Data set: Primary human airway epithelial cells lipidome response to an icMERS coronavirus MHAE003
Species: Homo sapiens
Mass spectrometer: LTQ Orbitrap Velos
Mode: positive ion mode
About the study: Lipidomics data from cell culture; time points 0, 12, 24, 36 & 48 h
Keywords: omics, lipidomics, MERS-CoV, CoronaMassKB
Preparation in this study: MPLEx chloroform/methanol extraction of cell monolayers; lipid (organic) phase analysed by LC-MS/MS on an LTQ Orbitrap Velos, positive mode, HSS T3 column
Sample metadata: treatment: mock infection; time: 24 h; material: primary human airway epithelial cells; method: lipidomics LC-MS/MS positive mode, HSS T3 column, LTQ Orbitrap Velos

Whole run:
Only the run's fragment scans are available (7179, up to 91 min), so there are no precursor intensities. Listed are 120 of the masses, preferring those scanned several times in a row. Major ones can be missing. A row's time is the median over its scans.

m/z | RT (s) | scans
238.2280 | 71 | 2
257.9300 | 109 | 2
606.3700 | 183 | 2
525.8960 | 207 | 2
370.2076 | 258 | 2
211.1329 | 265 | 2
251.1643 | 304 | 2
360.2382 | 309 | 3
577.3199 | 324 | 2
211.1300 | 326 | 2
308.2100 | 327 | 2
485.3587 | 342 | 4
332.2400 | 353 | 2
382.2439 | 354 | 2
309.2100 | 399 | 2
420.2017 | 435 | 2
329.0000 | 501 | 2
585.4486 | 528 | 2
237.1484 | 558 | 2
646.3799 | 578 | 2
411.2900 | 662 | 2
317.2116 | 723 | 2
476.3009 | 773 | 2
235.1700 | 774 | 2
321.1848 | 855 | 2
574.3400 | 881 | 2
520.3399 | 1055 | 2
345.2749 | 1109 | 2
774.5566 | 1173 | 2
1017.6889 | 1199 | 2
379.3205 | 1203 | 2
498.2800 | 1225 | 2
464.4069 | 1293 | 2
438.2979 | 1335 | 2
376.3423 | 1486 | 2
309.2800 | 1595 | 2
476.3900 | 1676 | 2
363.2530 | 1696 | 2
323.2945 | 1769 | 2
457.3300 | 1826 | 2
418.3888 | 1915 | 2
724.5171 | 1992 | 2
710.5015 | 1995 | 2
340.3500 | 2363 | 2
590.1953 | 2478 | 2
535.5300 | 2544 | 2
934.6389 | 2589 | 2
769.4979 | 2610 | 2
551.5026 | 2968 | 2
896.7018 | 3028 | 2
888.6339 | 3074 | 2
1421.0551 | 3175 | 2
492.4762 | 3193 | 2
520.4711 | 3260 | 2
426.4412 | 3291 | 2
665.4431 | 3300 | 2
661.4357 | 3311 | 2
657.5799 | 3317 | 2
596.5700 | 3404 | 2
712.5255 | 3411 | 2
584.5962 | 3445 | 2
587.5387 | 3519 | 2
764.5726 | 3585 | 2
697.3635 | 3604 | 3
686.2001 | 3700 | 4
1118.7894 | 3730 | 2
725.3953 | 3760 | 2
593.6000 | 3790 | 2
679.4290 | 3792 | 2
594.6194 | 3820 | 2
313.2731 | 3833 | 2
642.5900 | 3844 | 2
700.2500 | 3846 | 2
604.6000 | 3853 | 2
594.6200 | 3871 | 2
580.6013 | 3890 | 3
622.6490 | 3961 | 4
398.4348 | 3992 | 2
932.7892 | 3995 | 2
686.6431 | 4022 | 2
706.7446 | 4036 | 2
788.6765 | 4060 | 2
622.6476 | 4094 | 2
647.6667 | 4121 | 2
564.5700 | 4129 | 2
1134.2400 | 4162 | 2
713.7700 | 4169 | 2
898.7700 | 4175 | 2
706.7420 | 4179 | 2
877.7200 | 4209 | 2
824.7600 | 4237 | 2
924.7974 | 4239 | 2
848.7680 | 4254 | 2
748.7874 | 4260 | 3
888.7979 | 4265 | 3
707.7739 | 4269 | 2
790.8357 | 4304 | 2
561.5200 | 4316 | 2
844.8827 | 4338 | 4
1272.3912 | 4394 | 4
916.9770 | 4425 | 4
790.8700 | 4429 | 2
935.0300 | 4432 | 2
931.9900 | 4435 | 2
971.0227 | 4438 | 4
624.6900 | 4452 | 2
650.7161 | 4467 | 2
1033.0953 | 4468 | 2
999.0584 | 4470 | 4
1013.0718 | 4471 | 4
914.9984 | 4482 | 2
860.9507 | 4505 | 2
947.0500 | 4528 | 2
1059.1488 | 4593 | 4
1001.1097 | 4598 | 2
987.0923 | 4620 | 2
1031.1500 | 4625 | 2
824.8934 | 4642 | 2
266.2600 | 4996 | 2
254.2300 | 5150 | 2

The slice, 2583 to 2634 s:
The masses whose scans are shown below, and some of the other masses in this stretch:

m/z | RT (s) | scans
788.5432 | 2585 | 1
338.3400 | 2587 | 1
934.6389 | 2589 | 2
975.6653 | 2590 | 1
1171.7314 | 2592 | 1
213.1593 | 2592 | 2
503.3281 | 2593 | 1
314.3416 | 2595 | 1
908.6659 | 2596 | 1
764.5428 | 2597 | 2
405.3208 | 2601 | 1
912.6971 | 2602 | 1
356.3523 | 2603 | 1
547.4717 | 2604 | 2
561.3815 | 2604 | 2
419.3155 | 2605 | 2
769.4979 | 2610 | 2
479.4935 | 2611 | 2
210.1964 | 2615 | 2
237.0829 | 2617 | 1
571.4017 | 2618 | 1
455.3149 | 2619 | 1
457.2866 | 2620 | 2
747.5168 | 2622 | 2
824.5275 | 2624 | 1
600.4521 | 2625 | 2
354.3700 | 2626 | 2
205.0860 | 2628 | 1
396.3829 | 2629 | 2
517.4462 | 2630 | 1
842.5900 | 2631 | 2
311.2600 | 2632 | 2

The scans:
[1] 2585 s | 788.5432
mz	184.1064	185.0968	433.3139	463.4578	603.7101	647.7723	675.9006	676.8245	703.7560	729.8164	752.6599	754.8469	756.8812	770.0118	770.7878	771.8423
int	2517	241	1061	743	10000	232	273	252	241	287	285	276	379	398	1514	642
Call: Ion formula probably C42H79NO10P+. This scan alone may not settle the call. Much of the strong signal is not assigned to this ion.

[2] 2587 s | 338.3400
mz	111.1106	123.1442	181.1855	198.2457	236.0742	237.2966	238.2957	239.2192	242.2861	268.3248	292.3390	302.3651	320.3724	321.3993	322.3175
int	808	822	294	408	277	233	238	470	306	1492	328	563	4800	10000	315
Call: Ion formula probably C22H44NO+. This scan alone may not settle the call. Much of the strong signal is not assigned to this ion.

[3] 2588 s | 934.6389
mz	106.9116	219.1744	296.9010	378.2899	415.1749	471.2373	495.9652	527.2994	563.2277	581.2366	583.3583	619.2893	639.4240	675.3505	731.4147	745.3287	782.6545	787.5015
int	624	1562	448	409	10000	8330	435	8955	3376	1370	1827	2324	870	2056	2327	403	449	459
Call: Tentatively CC(C)(C)c1cc(CCC(=O)OCC(CO)(COC(=O)CCc2cc(C(C)(C)C)c(O)c(C(C)(C)C)c2)COC(=O)CCc2cc(C(C)(C)C)c(O)c(C(C)(C)C)c2)cc(C(C)(C)C)c1O (C56H84O10, [M+NH4]+). Estimated probability 0.69.
Possible structures for C56H84O10 [M+NH4]+ (probability):
CC(C)(C)c1cc(CCC(=O)OCC(CO)(COC(=O)CCc2cc(C(C)(C)C)c(O)c(C(C)(C)C)c2)COC(=O)CCc2cc(C(C)(C)C)c(O)c(C(C)(C)C)c2)cc(C(C)(C)C)c1O 0.69
not listed 0.31
Fragment ions:
219.1744 = C15H23O+
415.1749 = C23H27O7+
471.2373 = C27H35O7+
527.2994 = C31H43O7+
581.2366 = C32H37O10+
639.4240 = C39H59O7+

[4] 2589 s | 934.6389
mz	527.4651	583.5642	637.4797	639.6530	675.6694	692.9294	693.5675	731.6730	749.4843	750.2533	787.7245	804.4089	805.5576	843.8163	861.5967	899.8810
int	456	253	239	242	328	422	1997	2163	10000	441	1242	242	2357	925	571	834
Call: Ion formula probably C56H88NO10+. This scan alone may not settle the call. Estimated probability 0.80.
Fragment ions:
527.4651 = C32H63O5+
693.5675 = C42H77O7+
749.4843 = C45H67NO8+•
805.5576 = C50H77O8+ (loss of C6H11NO2)

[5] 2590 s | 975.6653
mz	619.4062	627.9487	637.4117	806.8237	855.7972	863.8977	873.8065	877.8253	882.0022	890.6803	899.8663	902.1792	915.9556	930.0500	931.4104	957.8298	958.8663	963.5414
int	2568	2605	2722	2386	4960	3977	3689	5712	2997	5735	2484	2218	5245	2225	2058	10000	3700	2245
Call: Ion formula probably C58H91N2O10+. Another ion of the same compound would help confirm this. Much of the strong signal is not assigned to this ion.

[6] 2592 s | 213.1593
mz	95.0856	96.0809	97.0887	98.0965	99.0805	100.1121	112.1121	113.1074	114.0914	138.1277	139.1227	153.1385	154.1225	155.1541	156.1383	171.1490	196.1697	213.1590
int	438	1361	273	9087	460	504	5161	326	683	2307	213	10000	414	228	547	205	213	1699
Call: Likely formula C11H20N2O2 ([M+H]+, ion C11H21N2O2+). Estimated probability 0.90.
Fragment ions:
95.0856 = C7H11+ (loss of C4H10N2O2)
96.0809 = C6H10N+ (loss of C5H11NO2)
98.0965 = C6H12N+ (loss of C5H9NO2)
99.0805 = C6H11O+ (loss of C5H10N2O)
100.1121 = C6H14N+ (loss of C5H7NO2)
112.1121 = C7H14N+ (loss of C4H7NO2)
114.0914 = C6H12NO+ (loss of C5H9NO)
138.1277 = C9H16N+ (loss of C2H5NO2)
153.1385 = C9H17N2+ (loss of C2H4O2)
154.1225 = C9H16NO+ (loss of C2H5NO)
156.1383 = C9H18NO+ (loss of C2H3NO)
213.1590 = precursor

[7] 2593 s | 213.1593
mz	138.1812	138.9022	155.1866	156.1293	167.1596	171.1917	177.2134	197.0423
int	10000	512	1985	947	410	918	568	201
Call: Ion formula probably C11H21N2O2+. Much of the strong signal is not assigned to this ion.

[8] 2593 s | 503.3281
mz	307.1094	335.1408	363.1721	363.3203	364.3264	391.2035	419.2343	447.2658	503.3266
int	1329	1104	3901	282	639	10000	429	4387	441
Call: Tentatively bis(2,4-ditert-butylphenyl) ethyl phosphate, CCOP(=O)(Oc1ccc(C(C)(C)C)cc1C(C)(C)C)Oc1ccc(C(C)(C)C)cc1C(C)(C)C (C30H47O4P, [M+H]+). Estimated probability 0.65. Likely class: Organic phosphoric acids and derivatives.
Possible structures for C30H47O4P [M+H]+ (probability):
bis(2,4-ditert-butylphenyl) ethyl phosphate, CCOP(=O)(Oc1ccc(C(C)(C)C)cc1C(C)(C)C)Oc1ccc(C(C)(C)C)cc1C(C)(C)C 0.65
not listed 0.35
Fragment ions:
307.1094 = C16H20O4P+ (loss of C14H28)
335.1408 = C18H24O4P+ (loss of C12H24)
363.1721 = C20H28O4P+ (loss of C10H20)
391.2035 = C22H32O4P+ (loss of C8H16)
419.2343 = C24H36O4P+ (loss of C6H12)
447.2658 = C26H40O4P+ (loss of C4H8)
503.3266 = precursor

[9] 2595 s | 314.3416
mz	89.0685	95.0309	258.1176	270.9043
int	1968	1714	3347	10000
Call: Ion formula probably C20H44NO+. Much of the strong signal is not assigned to this ion.

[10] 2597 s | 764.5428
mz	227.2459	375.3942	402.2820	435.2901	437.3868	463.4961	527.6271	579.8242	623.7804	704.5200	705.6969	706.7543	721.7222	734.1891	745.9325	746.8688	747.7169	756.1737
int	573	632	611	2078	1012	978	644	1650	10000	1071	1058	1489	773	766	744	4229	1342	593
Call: Ion formula probably C40H79NO10P+. Much of the strong signal is not assigned to this ion.

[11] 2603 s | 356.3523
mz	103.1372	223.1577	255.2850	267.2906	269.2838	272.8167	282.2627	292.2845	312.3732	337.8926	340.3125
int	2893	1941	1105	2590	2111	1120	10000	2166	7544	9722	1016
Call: Ion formula probably C22H46NO2+. Much of the strong signal is not assigned to this ion.

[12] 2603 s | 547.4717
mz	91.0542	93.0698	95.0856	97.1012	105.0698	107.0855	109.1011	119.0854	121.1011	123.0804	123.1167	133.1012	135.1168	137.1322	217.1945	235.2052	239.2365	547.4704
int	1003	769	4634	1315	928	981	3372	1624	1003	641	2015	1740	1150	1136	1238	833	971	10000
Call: Ion formula probably C35H63O4+.
Fragment ions:
91.0542 = C7H7+
93.0698 = C7H9+
95.0856 = C7H11+
97.1012 = C7H13+
105.0698 = C8H9+
107.0855 = C8H11+
109.1011 = C8H13+
119.0854 = C9H11+
121.1011 = C9H13+
123.0804 = C8H11O+
123.1167 = C9H15+
133.1012 = C10H13+
135.1168 = C10H15+
137.1322 = C10H17+
217.1945 = C16H25+
235.2052 = C16H27O+
239.2365 = C16H31O+
547.4704 = precursor

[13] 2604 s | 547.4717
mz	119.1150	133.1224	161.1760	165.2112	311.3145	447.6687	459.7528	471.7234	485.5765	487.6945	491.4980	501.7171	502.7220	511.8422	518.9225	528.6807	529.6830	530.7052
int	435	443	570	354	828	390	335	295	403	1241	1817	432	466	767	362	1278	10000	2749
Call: Ion formula C35H63O4+; adduct and structure open. This scan alone may not settle the call.

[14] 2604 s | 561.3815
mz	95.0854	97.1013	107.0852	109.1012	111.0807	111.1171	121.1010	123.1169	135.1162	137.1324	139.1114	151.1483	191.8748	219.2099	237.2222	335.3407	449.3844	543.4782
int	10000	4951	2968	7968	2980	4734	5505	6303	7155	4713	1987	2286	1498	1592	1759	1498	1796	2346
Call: Low-mass fragments fit 151.1483 C11H19+, 137.1324 C10H17+, 135.1162 C10H15+, 123.1169 C9H15+, 121.1010 C9H13+, 111.1171 C8H15+, 109.1012 C8H13+, 107.0852 C8H11+, 97.1013 C7H13+, 95.0854 C7H11+.

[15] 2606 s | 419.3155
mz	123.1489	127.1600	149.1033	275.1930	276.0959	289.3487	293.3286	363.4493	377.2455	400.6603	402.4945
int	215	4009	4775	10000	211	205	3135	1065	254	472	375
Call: Ion formula C26H43O4+; adduct and structure open. This scan alone may not settle the call. Much of the strong signal is not assigned to this ion.

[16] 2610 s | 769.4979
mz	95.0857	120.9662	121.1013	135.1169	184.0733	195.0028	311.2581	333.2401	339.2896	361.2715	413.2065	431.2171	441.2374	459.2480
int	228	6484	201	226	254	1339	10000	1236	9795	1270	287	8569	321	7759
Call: Ion formula probably C40H75NaO10P+. Estimated probability 0.69.
Fragment ions:
195.0028 = C3H9NaO6P+
311.2581 = C19H35O3+
339.2896 = C21H39O3+

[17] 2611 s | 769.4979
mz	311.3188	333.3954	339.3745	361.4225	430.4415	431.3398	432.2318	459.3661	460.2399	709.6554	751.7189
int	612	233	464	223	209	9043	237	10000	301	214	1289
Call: Ion formula probably C40H75NaO10P+. Another ion of the same compound would help confirm this. Estimated probability 0.73.
Fragment ions:
459.3661 = C26H51O6+

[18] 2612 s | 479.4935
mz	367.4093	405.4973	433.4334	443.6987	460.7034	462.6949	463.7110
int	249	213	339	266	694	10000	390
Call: Ion formula C31H63N2O+; adduct and structure open. This scan alone may not settle the call. Much of the strong signal is not assigned to this ion.

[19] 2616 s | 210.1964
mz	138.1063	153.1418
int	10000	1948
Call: Ion formula C12H24N3+; adduct and structure open. This scan alone may not settle the call. Much of the strong signal is not assigned to this ion.

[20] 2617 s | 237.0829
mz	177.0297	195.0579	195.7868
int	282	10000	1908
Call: Likely inorganic or metal-containing ion. This scan alone may not settle the call. Estimated probability 0.91.

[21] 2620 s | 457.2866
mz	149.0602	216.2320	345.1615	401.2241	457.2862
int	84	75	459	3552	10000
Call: Ion formula probably C28H42O3P+. This scan alone may not settle the call. Estimated probability 0.68.
Possible structures for C28H41O3P [M+H]+ (probability):
CC(C)(C)c1cc(C(C)(C)C)c2op(O)oc3c(C(C)(C)C)cc(C(C)(C)C)cc3c2c1 0.17
not listed 0.83
Fragment ions:
345.1615 = C20H26O3P+ (loss of C8H16)
401.2241 = C24H34O3P+ (loss of C4H8)
457.2862 = precursor

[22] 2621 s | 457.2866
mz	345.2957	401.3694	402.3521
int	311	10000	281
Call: Ion formula probably C28H42O3P+. This scan alone may not settle the call.

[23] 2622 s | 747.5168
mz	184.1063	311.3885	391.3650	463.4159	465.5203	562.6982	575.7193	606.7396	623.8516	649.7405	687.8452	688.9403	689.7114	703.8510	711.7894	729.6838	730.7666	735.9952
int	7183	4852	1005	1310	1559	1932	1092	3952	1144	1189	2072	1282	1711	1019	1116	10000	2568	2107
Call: Ion formula probably C40H76O10P+. Another ion of the same compound would help confirm this. Much of the strong signal is not assigned to this ion.

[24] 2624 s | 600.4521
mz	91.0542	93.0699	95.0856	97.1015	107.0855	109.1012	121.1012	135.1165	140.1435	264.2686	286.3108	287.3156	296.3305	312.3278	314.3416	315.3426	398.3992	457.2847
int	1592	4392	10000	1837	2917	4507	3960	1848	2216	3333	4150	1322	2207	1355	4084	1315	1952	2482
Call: Low-mass fragments fit 140.1435 C9H18N+, 135.1165 C10H15+, 121.1012 C9H13+, 109.1012 C8H13+, 107.0855 C8H11+, 97.1015 C7H13+, 95.0856 C7H11+, 93.0699 C7H9+, 91.0542 C7H7+.

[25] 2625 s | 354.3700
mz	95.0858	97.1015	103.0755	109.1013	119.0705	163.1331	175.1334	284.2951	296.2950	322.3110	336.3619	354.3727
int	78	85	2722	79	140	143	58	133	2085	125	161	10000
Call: Ion formula probably C23H48NO+.

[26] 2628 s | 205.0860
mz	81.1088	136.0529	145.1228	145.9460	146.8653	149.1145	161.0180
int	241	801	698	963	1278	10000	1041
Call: Ion formula probably C12H13O3+. This scan alone may not settle the call. Much of the strong signal is not assigned to this ion.

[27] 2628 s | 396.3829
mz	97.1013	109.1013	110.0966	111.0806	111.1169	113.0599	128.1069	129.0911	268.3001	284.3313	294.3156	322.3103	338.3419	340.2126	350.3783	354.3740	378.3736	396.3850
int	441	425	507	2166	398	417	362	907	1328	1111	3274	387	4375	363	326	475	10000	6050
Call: Ion formula probably C25H50NO2+. This scan alone may not settle the call. Estimated probability 0.69.
Fragment ions:
97.1013 = C7H13+
109.1013 = C8H13+
110.0966 = C7H12N+
111.0806 = C7H11O+
113.0599 = C6H9O2+
129.0911 = C7H13O2+
268.3001 = C18H38N+ (loss of C7H12O2)
284.3313 = C19H42N+ (loss of C6H8O2)
294.3156 = C20H40N+ (loss of C5H10O2)
338.3419 = C22H44NO+ (loss of C3H6O)
354.3740 = C23H48NO+ (loss of C2H2O)
378.3736 = C25H48NO+ (loss of H2O)
396.3850 = precursor

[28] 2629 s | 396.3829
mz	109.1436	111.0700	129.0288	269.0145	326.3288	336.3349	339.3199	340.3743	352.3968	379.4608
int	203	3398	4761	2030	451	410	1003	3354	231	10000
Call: Ion formula probably C25H50NO2+. This scan alone may not settle the call. Much of the strong signal is not assigned to this ion.

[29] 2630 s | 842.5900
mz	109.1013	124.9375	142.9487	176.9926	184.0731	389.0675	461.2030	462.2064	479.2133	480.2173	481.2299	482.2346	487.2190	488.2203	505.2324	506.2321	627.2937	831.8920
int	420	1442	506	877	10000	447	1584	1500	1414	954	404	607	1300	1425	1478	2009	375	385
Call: Ion formula probably C46H85NO10P+. Estimated probability 0.78. Likely class: Glycerophospholipids.
Fragment ions:
109.1013 = C8H13+
184.0731 = C5H15NO4P+
488.2203 = C23H37O9P+•

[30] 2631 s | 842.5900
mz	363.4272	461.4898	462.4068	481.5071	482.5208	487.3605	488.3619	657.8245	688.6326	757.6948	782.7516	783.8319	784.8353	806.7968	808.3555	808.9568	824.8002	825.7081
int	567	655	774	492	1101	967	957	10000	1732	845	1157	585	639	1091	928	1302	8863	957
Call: Ion formula probably C46H85NO10P+. This scan alone may not settle the call. Much of the strong signal is not assigned to this ion.

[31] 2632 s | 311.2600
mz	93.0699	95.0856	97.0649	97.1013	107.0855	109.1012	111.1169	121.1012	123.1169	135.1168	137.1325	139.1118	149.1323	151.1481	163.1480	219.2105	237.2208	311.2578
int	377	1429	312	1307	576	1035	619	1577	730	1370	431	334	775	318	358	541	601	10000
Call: Ion formula C19H35O3+; adduct and structure open. Estimated probability 1.00.
Fragment ions:
93.0699 = C7H9+
95.0856 = C7H11+
97.0649 = C6H9O+
97.1013 = C7H13+
107.0855 = C8H11+
109.1012 = C8H13+
111.1169 = C8H15+
121.1012 = C9H13+ (loss of C10H22O3)
123.1169 = C9H15+ (loss of C10H20O3)
135.1168 = C10H15+ (loss of C9H20O3)
137.1325 = C10H17+ (loss of C9H18O3)
139.1118 = C9H15O+ (loss of C10H20O2)
149.1323 = C11H17+ (loss of C8H18O3)
151.1481 = C11H19+ (loss of C8H16O3)
163.1480 = C12H19+ (loss of C7H16O3)
219.2105 = C16H27+ (loss of C3H8O3)
237.2208 = C16H29O+ (loss of C3H6O2)
311.2578 = precursor

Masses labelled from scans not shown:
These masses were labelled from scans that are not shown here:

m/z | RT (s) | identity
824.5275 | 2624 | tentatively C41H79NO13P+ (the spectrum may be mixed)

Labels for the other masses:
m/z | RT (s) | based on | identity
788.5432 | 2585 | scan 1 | tentatively C42H79NO10P+ (the spectrum may be mixed)
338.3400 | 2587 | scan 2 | tentatively C22H44NO+ (the spectrum may be mixed)
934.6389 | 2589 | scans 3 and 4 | tentatively CC(C)(C)c1cc(CCC(=O)OCC(CO)(COC(=O)CCc2cc(C(C)(C)C)c(O)c(C(C)(C)C)c2)COC(=O)CCc2cc(C(C)(C)C)c(O)c(C(C)(C)C)c2)cc(C(C)(C)C)c1O, C56H84O10 [M+NH4]+, usually a lab contaminant
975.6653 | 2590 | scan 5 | tentatively C58H91N2O10+ (the spectrum may be mixed)
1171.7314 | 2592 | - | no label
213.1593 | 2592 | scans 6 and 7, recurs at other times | probably C11H20N2O2 [M+H]+ (perhaps background, or a peak's tail)
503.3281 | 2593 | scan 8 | tentatively bis(2,4-ditert-butylphenyl) ethyl phosphate, C30H47O4P [M+H]+, usually a lab contaminant
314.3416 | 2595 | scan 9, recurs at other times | tentatively C20H44NO+ (the spectrum may be mixed) (perhaps background, or a peak's tail)
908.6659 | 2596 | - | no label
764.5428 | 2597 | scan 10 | tentatively C40H79NO10P+ (the spectrum may be mixed)
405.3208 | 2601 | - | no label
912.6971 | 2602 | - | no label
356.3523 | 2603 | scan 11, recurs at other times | tentatively C22H46NO2+ (the spectrum may be mixed) (perhaps background, or a peak's tail)
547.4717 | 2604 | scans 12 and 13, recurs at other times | tentatively C35H63O4+ (perhaps background, or a peak's tail)
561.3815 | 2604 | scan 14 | no label
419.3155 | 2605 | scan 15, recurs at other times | probably C26H43O4+ (the spectrum may be mixed) (perhaps background, or a peak's tail)
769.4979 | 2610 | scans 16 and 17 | tentatively C40H75NaO10P+
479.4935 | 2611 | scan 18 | probably C31H63N2O+ (the spectrum may be mixed)
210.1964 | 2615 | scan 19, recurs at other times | probably C12H24N3+ (the spectrum may be mixed) (perhaps background, or a peak's tail)
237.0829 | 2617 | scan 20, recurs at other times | probably an inorganic or metal-containing ion (perhaps background, or a peak's tail)
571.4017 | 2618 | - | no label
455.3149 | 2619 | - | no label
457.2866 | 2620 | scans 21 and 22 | tentatively C28H42O3P+
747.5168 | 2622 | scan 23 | tentatively C40H76O10P+ (the spectrum may be mixed)
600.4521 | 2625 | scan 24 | no label
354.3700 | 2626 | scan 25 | tentatively C23H48NO+
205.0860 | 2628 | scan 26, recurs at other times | tentatively C12H13O3+ (the spectrum may be mixed) (perhaps background, or a peak's tail)
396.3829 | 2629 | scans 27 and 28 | tentatively C25H50NO2+
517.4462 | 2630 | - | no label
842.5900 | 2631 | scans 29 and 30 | tentatively C46H85NO10P+
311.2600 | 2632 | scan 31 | C19H35O3+